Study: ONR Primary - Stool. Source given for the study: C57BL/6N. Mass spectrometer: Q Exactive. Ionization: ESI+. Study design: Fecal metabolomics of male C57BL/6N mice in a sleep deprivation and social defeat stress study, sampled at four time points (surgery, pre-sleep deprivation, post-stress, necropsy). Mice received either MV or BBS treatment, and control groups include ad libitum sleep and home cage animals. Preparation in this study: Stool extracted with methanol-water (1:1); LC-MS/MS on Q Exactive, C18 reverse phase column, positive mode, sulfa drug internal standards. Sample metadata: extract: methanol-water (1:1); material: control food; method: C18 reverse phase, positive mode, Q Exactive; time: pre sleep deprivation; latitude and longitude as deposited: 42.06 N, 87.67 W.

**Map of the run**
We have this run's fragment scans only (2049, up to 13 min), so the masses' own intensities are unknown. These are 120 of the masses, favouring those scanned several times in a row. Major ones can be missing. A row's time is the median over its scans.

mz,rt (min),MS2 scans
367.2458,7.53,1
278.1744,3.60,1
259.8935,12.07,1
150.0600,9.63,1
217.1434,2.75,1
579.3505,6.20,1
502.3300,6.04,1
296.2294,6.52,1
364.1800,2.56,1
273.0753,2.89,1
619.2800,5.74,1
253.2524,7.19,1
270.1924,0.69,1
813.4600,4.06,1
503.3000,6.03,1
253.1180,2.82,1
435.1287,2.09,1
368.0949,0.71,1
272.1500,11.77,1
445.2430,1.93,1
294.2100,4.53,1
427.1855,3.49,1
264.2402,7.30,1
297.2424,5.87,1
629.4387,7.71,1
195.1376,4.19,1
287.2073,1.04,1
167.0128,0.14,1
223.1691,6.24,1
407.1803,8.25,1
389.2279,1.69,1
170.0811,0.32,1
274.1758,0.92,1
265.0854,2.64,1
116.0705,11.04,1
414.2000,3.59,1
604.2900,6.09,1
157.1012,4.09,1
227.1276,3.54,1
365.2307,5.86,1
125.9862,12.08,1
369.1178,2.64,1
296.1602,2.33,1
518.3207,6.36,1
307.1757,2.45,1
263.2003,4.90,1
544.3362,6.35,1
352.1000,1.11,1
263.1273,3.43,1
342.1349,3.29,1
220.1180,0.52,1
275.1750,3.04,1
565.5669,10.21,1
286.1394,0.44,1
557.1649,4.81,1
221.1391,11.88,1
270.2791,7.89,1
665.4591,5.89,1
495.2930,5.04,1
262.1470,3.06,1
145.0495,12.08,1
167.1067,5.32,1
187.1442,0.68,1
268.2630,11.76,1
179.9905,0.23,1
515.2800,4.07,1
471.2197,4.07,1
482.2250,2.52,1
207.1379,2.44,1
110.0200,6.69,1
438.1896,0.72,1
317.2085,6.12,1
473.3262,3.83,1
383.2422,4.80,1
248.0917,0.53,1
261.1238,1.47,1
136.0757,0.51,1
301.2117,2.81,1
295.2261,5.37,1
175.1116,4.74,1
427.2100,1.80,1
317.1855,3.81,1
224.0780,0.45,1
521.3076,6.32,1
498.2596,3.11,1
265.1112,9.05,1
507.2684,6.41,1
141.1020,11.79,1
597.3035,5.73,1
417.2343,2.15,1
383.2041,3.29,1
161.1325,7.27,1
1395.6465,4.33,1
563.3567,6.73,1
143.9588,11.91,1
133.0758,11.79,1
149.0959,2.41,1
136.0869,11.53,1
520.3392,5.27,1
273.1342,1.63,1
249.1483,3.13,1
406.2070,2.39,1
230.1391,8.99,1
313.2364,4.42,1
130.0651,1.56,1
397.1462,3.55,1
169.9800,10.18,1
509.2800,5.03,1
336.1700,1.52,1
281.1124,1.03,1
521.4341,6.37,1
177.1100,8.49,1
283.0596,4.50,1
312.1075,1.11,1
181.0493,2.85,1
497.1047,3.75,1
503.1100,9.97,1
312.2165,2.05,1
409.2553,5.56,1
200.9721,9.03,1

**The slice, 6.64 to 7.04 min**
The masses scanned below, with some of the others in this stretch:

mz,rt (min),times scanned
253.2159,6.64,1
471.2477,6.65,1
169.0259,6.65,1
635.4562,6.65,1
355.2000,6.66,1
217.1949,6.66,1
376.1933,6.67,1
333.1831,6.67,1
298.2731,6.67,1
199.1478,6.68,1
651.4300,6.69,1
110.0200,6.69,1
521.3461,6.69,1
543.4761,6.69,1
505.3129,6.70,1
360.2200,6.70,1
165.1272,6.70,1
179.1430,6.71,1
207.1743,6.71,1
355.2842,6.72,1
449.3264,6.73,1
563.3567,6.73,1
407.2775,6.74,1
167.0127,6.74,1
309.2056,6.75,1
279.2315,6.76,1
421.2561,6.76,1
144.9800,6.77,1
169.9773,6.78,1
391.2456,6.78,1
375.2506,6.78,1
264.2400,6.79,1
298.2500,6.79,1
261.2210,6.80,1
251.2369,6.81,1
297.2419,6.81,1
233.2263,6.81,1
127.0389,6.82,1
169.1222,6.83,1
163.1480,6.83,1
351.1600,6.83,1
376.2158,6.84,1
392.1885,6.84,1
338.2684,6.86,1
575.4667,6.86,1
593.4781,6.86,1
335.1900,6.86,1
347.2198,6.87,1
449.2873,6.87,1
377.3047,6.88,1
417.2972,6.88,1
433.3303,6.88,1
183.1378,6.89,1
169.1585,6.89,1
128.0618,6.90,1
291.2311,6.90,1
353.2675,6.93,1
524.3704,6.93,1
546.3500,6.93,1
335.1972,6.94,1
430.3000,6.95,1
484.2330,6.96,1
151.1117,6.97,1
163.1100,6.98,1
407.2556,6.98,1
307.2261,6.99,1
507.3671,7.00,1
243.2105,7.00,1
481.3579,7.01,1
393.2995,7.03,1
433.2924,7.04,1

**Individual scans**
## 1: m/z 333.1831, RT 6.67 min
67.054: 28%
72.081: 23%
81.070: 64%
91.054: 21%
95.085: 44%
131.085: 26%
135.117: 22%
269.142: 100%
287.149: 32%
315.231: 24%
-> Low-mass fragments fit 135.117 C10H15+, 131.085 C10H11+, 95.085 C7H11+, 91.054 C7H7+, 81.070 C6H9+, 72.081 C4H10N+, 67.054 C5H7+.

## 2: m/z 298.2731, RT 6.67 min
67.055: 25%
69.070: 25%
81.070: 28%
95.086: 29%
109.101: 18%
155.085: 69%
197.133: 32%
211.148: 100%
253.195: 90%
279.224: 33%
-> Composition C18H36NO2+; not identified further.

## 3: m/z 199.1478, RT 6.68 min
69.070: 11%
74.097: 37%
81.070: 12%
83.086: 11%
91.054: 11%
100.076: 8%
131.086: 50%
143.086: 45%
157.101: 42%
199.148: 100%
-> Composition C15H19+; not identified further. Confidence 1.00.
Peaks:
- 199.148 C15H19+ (precursor)
- 157.101 C12H13+ loss of C3H6
- 143.086 C11H11+ loss of C4H8
- 131.086 C10H11+ loss of C5H8
- 91.054 C7H7+ loss of C8H12
- 83.086 C6H11+ loss of C9H8
- 81.070 C6H9+ loss of C9H10
- 69.070 C5H9+ loss of C10H10

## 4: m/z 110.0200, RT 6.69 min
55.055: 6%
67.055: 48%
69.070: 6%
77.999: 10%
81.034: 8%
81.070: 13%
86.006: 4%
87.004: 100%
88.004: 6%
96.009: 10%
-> No annotation.

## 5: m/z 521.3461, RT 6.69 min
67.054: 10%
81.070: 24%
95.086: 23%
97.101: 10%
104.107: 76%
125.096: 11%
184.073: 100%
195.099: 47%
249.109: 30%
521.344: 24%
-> Low-mass fragments fit 125.096 C8H13O+, 104.107 C5H14NO+, 97.101 C7H13+, 95.086 C7H11+, 81.070 C6H9+, 67.054 C5H7+.

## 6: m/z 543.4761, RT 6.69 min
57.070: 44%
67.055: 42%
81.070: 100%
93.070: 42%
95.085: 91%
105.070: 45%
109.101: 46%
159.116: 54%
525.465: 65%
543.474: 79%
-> Composition C36H63O3+; not identified further. Confidence 0.97.
Ranked candidates:
- CCCCCC=CCC=CCCCCCCCC(=O)OC(=O)CCCCCCCC=CCC=CCCCCC as [M+H]+ 6%
- CCCCCCC1C=CC(CCCCCCCC(=O)O)C(C=CCCCCCCCC(=O)O)C1CCCCCC as [M+H-H2O]+ 4%
- something else 90%
Peaks:
- 543.474 C36H63O3+ (precursor)
- 525.465 C36H61O2+ loss of H2O
- 159.116 C12H15+
- 109.101 C8H13+
- 105.070 C8H9+
- 95.085 C7H11+
- 93.070 C7H9+
- 81.070 C6H9+
- 67.055 C5H7+
- 57.070 C4H9+

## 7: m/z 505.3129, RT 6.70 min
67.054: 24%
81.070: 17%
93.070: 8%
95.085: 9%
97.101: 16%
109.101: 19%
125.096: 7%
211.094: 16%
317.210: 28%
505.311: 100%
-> C27H46NaO7+; most likely C27H46O7 as [M+Na]+. No structure assigned. Confidence 0.75.
Peaks:
- 505.311 C27H46NaO7+ (precursor)
- 317.210 C20H29O3+
- 211.094 C9H16NaO4+
- 125.096 C8H13O+
- 109.101 C8H13+
- 97.101 C7H13+
- 95.085 C7H11+
- 93.070 C7H9+
- 81.070 C6H9+
- 67.054 C5H7+

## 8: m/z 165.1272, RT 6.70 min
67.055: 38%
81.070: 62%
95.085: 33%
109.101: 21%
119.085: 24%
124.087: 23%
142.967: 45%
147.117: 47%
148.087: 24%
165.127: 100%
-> Mass differences fit H2O to 147.117, C2H6O to 119.085. Low-mass fragments fit 147.117 C11H15+, 124.087 C6H10N3+, 119.085 C9H11+, 109.101 C8H13+, 95.085 C7H11+, 81.070 C6H9+, 67.055 C5H7+.

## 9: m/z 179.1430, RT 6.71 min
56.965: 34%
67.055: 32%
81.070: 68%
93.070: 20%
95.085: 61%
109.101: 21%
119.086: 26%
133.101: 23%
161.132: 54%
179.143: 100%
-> Composition C12H19O+; not identified further. Confidence 1.00.
Peaks:
- 179.143 C12H19O+ (precursor)
- 161.132 C12H17+ loss of H2O
- 133.101 C10H13+ loss of C2H6O
- 119.086 C9H11+ loss of C3H8O
- 109.101 C8H13+ loss of C4H6O
- 95.085 C7H11+ loss of C5H8O
- 93.070 C7H9+ loss of C5H10O
- 81.070 C6H9+ loss of C6H10O
- 67.055 C5H7+ loss of C7H12O

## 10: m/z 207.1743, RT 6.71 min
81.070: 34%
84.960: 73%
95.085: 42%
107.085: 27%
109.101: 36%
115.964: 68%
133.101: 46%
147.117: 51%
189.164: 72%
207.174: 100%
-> Composition C14H23O+; not identified further. Confidence 0.92.
Peaks:
- 207.174 C14H23O+ (precursor)
- 189.164 C14H21+ loss of H2O
- 147.117 C11H15+ loss of C3H8O
- 133.101 C10H13+ loss of C4H10O
- 109.101 C8H13+ loss of C6H10O
- 107.085 C8H11+ loss of C6H12O
- 95.085 C7H11+ loss of C7H12O
- 81.070 C6H9+ loss of C8H14O

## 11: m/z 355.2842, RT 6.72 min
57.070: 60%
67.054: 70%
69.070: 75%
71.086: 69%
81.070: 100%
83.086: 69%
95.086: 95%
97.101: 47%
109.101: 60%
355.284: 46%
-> Composition C21H39O4+; not identified further. Confidence 1.00.
Peaks:
- 355.284 C21H39O4+ (precursor)
- 109.101 C8H13+
- 97.101 C7H13+
- 95.086 C7H11+
- 83.086 C6H11+
- 81.070 C6H9+
- 71.086 C5H11+
- 69.070 C5H9+
- 67.054 C5H7+
- 57.070 C4H9+

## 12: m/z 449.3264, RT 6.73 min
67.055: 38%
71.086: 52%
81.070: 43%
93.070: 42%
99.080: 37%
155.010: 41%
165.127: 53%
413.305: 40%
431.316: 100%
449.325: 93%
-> Best ion formula, uncertain: C27H45O5+. Confidence 0.53.
Peaks:
- 449.325 C27H45O5+ (precursor)
- 431.316 C27H43O4+ loss of H2O
- 413.305 C27H41O3+ loss of 2 H2O
- 165.127 C11H17O+
- 99.080 C6H11O+
- 93.070 C7H9+
- 81.070 C6H9+
- 71.086 C5H11+
- 67.055 C5H7+

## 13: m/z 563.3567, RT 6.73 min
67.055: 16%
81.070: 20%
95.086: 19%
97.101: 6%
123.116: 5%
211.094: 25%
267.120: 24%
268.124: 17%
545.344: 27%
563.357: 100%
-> Best ion formula, uncertain: C30H52NaO8+. This scan alone may not settle the call. Confidence 0.72.
Peaks:
- 563.357 C30H52NaO8+ (precursor)
- 545.344 C30H50NaO7+ loss of H2O
- 267.120 C12H20NaO5+
- 211.094 C9H16NaO4+
- 123.116 C9H15+
- 97.101 C7H13+
- 95.086 C7H11+
- 81.070 C6H9+
- 67.055 C5H7+

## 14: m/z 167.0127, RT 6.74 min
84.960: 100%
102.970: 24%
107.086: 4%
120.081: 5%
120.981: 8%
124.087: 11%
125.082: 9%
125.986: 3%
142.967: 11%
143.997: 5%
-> Likely calcium adduct ion: CaC5H7N2O2+. Confidence 0.86.

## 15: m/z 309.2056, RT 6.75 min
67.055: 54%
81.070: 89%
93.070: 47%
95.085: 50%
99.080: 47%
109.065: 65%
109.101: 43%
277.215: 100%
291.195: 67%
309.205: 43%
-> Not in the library, but it fragments like FA 18:3;O offset by +13.9793 = +O -H2. Likely C18H28O4, observed as [M+H]+. Probably CH2 oxidized to a carbonyl; the site is not known. The scaffold is a hypothesis.
Peaks:
- 309.205 C18H29O4+ (precursor)
- 291.195 C18H27O3+ loss of H2O
- 109.101 C8H13+
- 109.065 C7H9O+
- 99.080 C6H11O+
- 95.085 C7H11+
- 93.070 C7H9+
- 81.070 C6H9+
- 67.055 C5H7+

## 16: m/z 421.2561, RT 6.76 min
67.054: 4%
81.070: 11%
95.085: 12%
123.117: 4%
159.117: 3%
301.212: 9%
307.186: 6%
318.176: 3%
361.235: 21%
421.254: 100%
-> C22H38NaO6+; most likely C22H38O6 as [M+Na]+. No structure assigned. Confidence 0.97.
Peaks:
- 421.254 C22H38NaO6+ (precursor)
- 361.235 C20H34NaO4+ loss of C2H4O2
- 301.212 C18H30NaO2+ loss of C4H8O4
- 159.117 C12H15+
- 123.117 C9H15+
- 95.085 C7H11+
- 81.070 C6H9+
- 67.054 C5H7+

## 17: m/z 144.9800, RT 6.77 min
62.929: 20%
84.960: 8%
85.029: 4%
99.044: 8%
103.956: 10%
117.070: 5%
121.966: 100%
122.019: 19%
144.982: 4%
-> Reads as inorganic or metal-containing ion. Confidence 0.80.

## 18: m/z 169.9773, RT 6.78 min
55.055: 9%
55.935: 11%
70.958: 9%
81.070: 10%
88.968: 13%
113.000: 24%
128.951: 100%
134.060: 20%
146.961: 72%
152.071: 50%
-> Reads as inorganic or metal-containing ion. Confidence 0.80.

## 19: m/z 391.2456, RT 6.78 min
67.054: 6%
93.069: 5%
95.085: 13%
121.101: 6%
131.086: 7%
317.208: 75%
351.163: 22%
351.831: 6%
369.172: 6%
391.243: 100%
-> Low-mass fragments fit 131.086 C10H11+, 121.101 C9H13+, 95.085 C7H11+, 67.054 C5H7+.

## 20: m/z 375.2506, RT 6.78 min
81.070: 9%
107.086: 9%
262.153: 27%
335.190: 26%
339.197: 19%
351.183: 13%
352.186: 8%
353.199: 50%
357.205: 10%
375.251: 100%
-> Composition C21H36NaO4+; not identified further. Another ion of the same compound would help confirm this.

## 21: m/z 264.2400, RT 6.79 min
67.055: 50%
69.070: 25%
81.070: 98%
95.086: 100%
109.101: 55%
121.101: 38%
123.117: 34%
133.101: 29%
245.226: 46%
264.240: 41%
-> C18H31O+; most likely C18H32O2 as [M+H-H2O]+. No structure assigned. What was isolated is the M+1 isotope of that ion. Confidence 0.87.

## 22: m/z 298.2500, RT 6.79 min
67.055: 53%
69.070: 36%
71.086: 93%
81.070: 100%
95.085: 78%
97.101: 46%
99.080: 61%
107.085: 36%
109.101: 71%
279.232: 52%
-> Low-mass fragments fit 109.101 C8H13+, 107.085 C8H11+, 99.080 C6H11O+, 97.101 C7H13+, 95.085 C7H11+, 81.070 C6H9+, 71.086 C5H11+, 69.070 C5H9+, 67.055 C5H7+.

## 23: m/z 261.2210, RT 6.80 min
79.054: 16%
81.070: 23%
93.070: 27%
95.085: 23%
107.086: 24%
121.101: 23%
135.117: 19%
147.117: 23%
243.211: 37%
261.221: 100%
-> Composition C18H29O+; not identified further. Confidence 1.00. Likely class: Fatty Acyls.
Peaks:
- 261.221 C18H29O+ (precursor)
- 243.211 C18H27+ loss of H2O
- 147.117 C11H15+ loss of C7H14O
- 135.117 C10H15+ loss of C8H14O
- 121.101 C9H13+ loss of C9H16O
- 107.086 C8H11+ loss of C10H18O
- 95.085 C7H11+ loss of C11H18O
- 93.070 C7H9+ loss of C11H20O
- 81.070 C6H9+ loss of C12H20O
- 79.054 C6H7+ loss of C12H22O

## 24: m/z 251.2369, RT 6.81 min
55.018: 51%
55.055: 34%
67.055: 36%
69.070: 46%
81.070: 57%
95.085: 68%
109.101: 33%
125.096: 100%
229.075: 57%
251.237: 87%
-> Composition C17H31O+; not identified further. Confidence 1.00.
Peaks:
- 251.237 C17H31O+ (precursor)
- 125.096 C8H13O+ loss of C9H18
- 109.101 C8H13+ loss of C9H18O
- 95.085 C7H11+ loss of C10H20O
- 81.070 C6H9+ loss of C11H22O
- 69.070 C5H9+ loss of C12H22O
- 67.055 C5H7+ loss of C12H24O
- 55.055 C4H7+ loss of C13H24O
- 55.018 C3H3O+ loss of C14H28

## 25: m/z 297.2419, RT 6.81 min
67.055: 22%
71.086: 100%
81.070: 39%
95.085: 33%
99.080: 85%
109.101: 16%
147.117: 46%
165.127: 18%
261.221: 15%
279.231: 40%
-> Composition C18H33O3+; not identified further. Confidence 1.00.
Peaks:
- 279.231 C18H31O2+ loss of H2O
- 261.221 C18H29O+ loss of 2 H2O
- 165.127 C11H17O+ loss of C7H16O2
- 147.117 C11H15+
- 109.101 C8H13+ loss of C10H20O3
- 99.080 C6H11O+ loss of C12H22O2
- 95.085 C7H11+
- 81.070 C6H9+
- 71.086 C5H11+
- 67.055 C5H7+

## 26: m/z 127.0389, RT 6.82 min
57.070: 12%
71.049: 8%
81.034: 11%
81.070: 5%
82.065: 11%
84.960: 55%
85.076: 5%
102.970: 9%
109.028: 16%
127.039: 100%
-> Best ion formula, uncertain: C6H7O3+.

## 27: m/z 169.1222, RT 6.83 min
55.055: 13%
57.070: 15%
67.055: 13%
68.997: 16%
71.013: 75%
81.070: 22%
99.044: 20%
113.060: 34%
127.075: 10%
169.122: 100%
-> Composition C10H17O2+; not identified further. Confidence 1.00.
Peaks:
- 169.122 C10H17O2+ (precursor)
- 127.075 C7H11O2+ loss of C3H6
- 113.060 C6H9O2+ loss of C4H8
- 99.044 C5H7O2+ loss of C5H10
- 81.070 C6H9+ loss of C4H8O2
- 71.013 C3H3O2+ loss of C7H14
- 68.997 C3HO2+ loss of C7H16
- 67.055 C5H7+ loss of C5H10O2
- 57.070 C4H9+ loss of C6H8O2
- 55.055 C4H7+ loss of C6H10O2

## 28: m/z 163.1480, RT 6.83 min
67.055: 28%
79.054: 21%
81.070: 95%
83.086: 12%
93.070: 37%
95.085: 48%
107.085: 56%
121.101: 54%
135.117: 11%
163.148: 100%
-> Composition C12H19+; not identified further. Confidence 0.99.
Peaks:
- 163.148 C12H19+ (precursor)
- 135.117 C10H15+ loss of C2H4
- 121.101 C9H13+ loss of C3H6
- 107.085 C8H11+ loss of C4H8
- 95.085 C7H11+ loss of C5H8
- 93.070 C7H9+ loss of C5H10
- 83.086 C6H11+ loss of C6H8
- 81.070 C6H9+ loss of C6H10
- 79.054 C6H7+ loss of C6H12
- 67.055 C5H7+ loss of C7H12

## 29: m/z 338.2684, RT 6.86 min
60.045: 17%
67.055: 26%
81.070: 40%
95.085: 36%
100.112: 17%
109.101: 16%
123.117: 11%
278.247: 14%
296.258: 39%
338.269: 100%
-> Composition C20H36NO3+; not identified further. Confidence 1.00.
Peaks:
- 338.269 C20H36NO3+ (precursor)
- 296.258 C18H34NO2+ loss of C2H2O
- 278.247 C18H32NO+ loss of C2H4O2
- 123.117 C9H15+
- 109.101 C8H13+
- 100.112 C6H14N+
- 95.085 C7H11+
- 81.070 C6H9+
- 67.055 C5H7+
- 60.045 C2H6NO+

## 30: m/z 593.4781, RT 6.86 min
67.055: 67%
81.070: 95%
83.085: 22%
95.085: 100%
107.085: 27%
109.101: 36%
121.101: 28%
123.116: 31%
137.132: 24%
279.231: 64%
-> Composition C36H65O6+; not identified further. Confidence 0.99.
Peaks:
- 279.231 C18H31O2+
- 137.132 C10H17+
- 123.116 C9H15+
- 121.101 C9H13+
- 109.101 C8H13+
- 107.085 C8H11+
- 95.085 C7H11+
- 83.085 C6H11+
- 81.070 C6H9+
- 67.055 C5H7+

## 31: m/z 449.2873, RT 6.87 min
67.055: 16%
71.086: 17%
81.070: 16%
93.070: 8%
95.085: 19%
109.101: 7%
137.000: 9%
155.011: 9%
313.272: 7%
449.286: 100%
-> Tentative formulas, best first: C24H42NaO6+, score 0.08. Low-mass fragments fit 109.101 C8H13+, 95.085 C7H11+, 93.070 C7H9+, 81.070 C6H9+, 71.086 C5H11+, 67.055 C5H7+.

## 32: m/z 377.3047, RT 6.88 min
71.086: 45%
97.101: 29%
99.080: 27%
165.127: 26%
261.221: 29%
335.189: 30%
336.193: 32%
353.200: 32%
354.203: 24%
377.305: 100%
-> Composition C24H41O3+; not identified further. Confidence 0.96.
Peaks:
- 377.305 C24H41O3+ (precursor)
- 261.221 C18H29O+ loss of C6H12O2
- 165.127 C11H17O+
- 99.080 C6H11O+
- 97.101 C7H13+
- 71.086 C5H11+

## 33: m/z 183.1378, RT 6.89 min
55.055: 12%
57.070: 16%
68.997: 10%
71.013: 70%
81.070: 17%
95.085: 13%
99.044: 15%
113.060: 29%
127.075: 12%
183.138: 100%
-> Composition C11H19O2+; not identified further. Confidence 1.00.
Peaks:
- 183.138 C11H19O2+ (precursor)
- 127.075 C7H11O2+ loss of C4H8
- 113.060 C6H9O2+ loss of C5H10
- 99.044 C5H7O2+ loss of C6H12
- 95.085 C7H11+ loss of C4H8O2
- 81.070 C6H9+ loss of C5H10O2
- 71.013 C3H3O2+ loss of C8H16
- 68.997 C3HO2+ loss of C8H18
- 57.070 C4H9+ loss of C7H10O2
- 55.055 C4H7+ loss of C7H12O2

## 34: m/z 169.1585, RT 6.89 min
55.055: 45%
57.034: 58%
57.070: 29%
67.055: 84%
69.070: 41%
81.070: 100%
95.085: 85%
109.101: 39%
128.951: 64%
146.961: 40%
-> C11H21O+; most likely C11H20O as [M+H]+. No structure assigned. Confidence 0.93.
Ranked candidates for C11H20O [M+H]+:
- 2-undecenal, CCCCCCCCC=CC=O 18%
- something else 82%
Peaks:
- 109.101 C8H13+ loss of C3H8O
- 95.085 C7H11+ loss of C4H10O
- 81.070 C6H9+ loss of C5H12O
- 69.070 C5H9+ loss of C6H12O
- 67.055 C5H7+ loss of C6H14O
- 57.070 C4H9+ loss of C7H12O
- 57.034 C3H5O+ loss of C8H16
- 55.055 C4H7+ loss of C7H14O

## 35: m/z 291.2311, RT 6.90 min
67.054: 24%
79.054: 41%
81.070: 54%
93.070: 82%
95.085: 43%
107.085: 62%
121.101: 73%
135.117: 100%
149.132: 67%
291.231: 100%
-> Composition C19H31O2+; not identified further. Confidence 1.00. Likely class: Fatty Acyls.
Peaks:
- 291.231 C19H31O2+ (precursor)
- 149.132 C11H17+ loss of C8H14O2
- 135.117 C10H15+ loss of C9H16O2
- 121.101 C9H13+ loss of C10H18O2
- 107.085 C8H11+ loss of C11H20O2
- 95.085 C7H11+ loss of C12H20O2
- 93.070 C7H9+ loss of C12H22O2
- 81.070 C6H9+
- 79.054 C6H7+
- 67.054 C5H7+

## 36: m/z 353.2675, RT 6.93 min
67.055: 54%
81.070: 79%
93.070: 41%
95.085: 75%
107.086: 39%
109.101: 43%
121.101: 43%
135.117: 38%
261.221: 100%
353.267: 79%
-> [M+H]+ of MG 18:3, C21H36O4. Confidence 0.93.
Peaks:
- 353.267 C21H37O4+ (precursor)
- 261.221 C18H29O+ loss of C3H8O3
- 135.117 C10H15+
- 121.101 C9H13+
- 109.101 C8H13+
- 107.086 C8H11+
- 95.085 C7H11+
- 93.070 C7H9+
- 81.070 C6H9+
- 67.055 C5H7+

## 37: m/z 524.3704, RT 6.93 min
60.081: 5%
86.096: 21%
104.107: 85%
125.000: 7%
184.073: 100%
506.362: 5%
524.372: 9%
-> lysophosphatidylcholine; LPC 18:0; C26H54NO7P; [M+H]+.
Peaks:
- 524.372 C26H55NO7P+ (precursor)
- 506.362 C26H53NO6P+ loss of H2O
- 184.073 C5H15NO4P+
- 125.000 C2H6O4P+
- 104.107 C5H14NO+
- 86.096 C5H12N+
- 60.081 C3H10N+

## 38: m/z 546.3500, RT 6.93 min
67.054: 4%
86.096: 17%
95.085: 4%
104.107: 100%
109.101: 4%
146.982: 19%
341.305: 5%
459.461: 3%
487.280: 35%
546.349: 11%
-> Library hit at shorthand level: LPC 18:0 | C26H54NO7P | [M+Na]+. Belongs to lysophosphatidylcholine.
Peaks:
- 546.349 C26H54NNaO7P+ (precursor)
- 487.280 C23H45NaO7P+ loss of C3H9N
- 341.305 C21H41O3+
- 146.982 C2H5NaO4P+
- 109.101 C8H13+
- 104.107 C5H14NO+
- 95.085 C7H11+
- 86.096 C5H12N+

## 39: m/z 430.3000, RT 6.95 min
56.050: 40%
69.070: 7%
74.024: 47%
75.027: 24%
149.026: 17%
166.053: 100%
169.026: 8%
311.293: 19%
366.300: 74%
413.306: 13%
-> C23H44NO4S+; most likely C23H43NO4S as [M+H]+. No structure assigned. Confidence 0.97. Likely class: Carboxylic acids and derivatives.
Peaks:
- 366.300 C22H40NO3+ loss of CH4OS
- 311.293 C20H39O2+ loss of C3H5NO2S
- 166.053 C5H12NO3S+
- 149.026 C5H9O3S+
- 75.027 C3H7S+
- 74.024 C2H4NO2+
- 69.070 C5H9+
- 56.050 C3H6N+

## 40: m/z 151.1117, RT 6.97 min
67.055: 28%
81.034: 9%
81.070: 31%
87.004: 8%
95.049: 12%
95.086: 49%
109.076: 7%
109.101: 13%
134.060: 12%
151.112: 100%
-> Composition C10H15O+; not identified further. Confidence 1.00.
Peaks:
- 151.112 C10H15O+ (precursor)
- 109.101 C8H13+ loss of C2H2O
- 95.086 C7H11+ loss of C3H4O
- 95.049 C6H7O+ loss of C4H8
- 81.070 C6H9+ loss of C4H6O
- 81.034 C5H5O+ loss of C5H10
- 67.055 C5H7+ loss of C5H8O

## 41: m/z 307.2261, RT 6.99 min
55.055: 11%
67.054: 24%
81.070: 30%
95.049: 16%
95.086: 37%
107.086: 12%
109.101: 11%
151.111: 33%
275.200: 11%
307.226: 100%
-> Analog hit: FA 18:3 methyl ester | [M+H]+ | delta +13.9793 | +O -H2. That gives C19H30O3 ([M+H]+). Suggests CH2 oxidized to a carbonyl. The formula is firmer than the structure.
Peaks:
- 307.226 C19H31O3+ (precursor)
- 275.200 C18H27O2+ loss of CH4O
- 151.111 C10H15O+ loss of C9H16O2
- 109.101 C8H13+ loss of C11H18O3
- 107.086 C8H11+
- 95.086 C7H11+
- 95.049 C6H7O+
- 81.070 C6H9+
- 67.054 C5H7+
- 55.055 C4H7+

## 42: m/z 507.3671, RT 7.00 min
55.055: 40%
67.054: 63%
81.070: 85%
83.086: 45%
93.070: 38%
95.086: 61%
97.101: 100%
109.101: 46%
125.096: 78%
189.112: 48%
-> Composition C30H51O6+; not identified further. Confidence 0.98.
Peaks:
- 189.112 C9H17O4+
- 125.096 C8H13O+
- 109.101 C8H13+
- 97.101 C7H13+
- 95.086 C7H11+
- 93.070 C7H9+
- 83.086 C6H11+
- 81.070 C6H9+
- 67.054 C5H7+
- 55.055 C4H7+

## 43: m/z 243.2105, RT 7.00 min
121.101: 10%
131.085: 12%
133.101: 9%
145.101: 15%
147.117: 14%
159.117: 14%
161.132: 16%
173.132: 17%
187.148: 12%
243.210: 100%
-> Composition C18H27+; not identified further. Confidence 1.00.
Peaks:
- 243.210 C18H27+ (precursor)
- 187.148 C14H19+ loss of C4H8
- 173.132 C13H17+ loss of C5H10
- 161.132 C12H17+ loss of C6H10
- 159.117 C12H15+ loss of C6H12
- 147.117 C11H15+ loss of C7H12
- 145.101 C11H13+ loss of C7H14
- 133.101 C10H13+ loss of C8H14
- 131.085 C10H11+ loss of C8H16
- 121.101 C9H13+ loss of C9H14

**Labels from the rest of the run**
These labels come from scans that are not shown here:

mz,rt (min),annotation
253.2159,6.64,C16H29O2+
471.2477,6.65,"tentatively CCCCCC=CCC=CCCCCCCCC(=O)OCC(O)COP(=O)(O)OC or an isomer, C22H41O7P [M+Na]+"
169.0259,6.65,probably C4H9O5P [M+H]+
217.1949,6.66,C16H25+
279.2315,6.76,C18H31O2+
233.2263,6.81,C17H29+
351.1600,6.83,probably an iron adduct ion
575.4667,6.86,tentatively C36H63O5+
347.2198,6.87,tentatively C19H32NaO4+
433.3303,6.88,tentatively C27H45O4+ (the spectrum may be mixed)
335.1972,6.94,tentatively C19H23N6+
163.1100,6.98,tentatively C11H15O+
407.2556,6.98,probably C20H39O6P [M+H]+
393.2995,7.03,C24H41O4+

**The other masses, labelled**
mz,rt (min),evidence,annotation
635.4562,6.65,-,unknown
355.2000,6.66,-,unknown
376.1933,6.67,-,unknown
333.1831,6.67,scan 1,unknown
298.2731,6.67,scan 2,probably C18H36NO2+
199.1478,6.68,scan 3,C15H19+
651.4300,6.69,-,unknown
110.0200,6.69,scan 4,unknown
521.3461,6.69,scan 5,unknown
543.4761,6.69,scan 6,C36H63O3+
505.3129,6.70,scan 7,probably C27H46O7 [M+Na]+
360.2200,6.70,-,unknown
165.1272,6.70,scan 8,unknown
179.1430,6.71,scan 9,C12H19O+
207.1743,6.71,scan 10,C14H23O+
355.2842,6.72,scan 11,C21H39O4+
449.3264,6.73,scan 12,tentatively C27H45O5+
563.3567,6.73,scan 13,tentatively C30H52NaO8+
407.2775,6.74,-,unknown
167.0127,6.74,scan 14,probably a calcium adduct ion
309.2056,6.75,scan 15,probably C18H28O4 [M+H]+
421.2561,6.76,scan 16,probably C22H38O6 [M+Na]+
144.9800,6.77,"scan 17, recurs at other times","probably an inorganic or metal-containing ion (perhaps background, or a peak's tail)"
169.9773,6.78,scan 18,probably an inorganic or metal-containing ion
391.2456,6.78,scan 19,unknown
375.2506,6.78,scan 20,probably C21H36NaO4+
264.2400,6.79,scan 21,perhaps an isotope peak of C18H31O+
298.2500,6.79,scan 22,unknown
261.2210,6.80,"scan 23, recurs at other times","C18H29O+ (perhaps background, or a peak's tail)"
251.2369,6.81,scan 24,C17H31O+
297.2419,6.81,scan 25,C18H33O3+
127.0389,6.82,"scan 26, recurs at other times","tentatively C6H7O3+ (perhaps background, or a peak's tail)"
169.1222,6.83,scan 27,C10H17O2+
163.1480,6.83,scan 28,C12H19+
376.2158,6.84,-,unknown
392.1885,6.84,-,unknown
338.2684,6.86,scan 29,C20H36NO3+
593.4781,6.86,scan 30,C36H65O6+
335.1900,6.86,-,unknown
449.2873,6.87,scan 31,unknown
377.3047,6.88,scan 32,C24H41O3+
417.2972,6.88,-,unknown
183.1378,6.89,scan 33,C11H19O2+
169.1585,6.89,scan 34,probably C11H20O [M+H]+
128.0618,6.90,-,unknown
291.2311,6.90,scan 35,C19H31O2+
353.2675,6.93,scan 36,"MG 18:3, C21H36O4 [M+H]+"
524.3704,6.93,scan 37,"LPC 18:0, C26H54NO7P [M+H]+"
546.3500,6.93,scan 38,"putatively LPC 18:0, C26H54NO7P [M+Na]+"
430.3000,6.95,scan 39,probably C23H43NO4S [M+H]+
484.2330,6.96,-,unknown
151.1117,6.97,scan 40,C10H15O+
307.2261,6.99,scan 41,probably C19H30O3 [M+H]+
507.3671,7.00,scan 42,C30H51O6+
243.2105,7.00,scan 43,C18H27+
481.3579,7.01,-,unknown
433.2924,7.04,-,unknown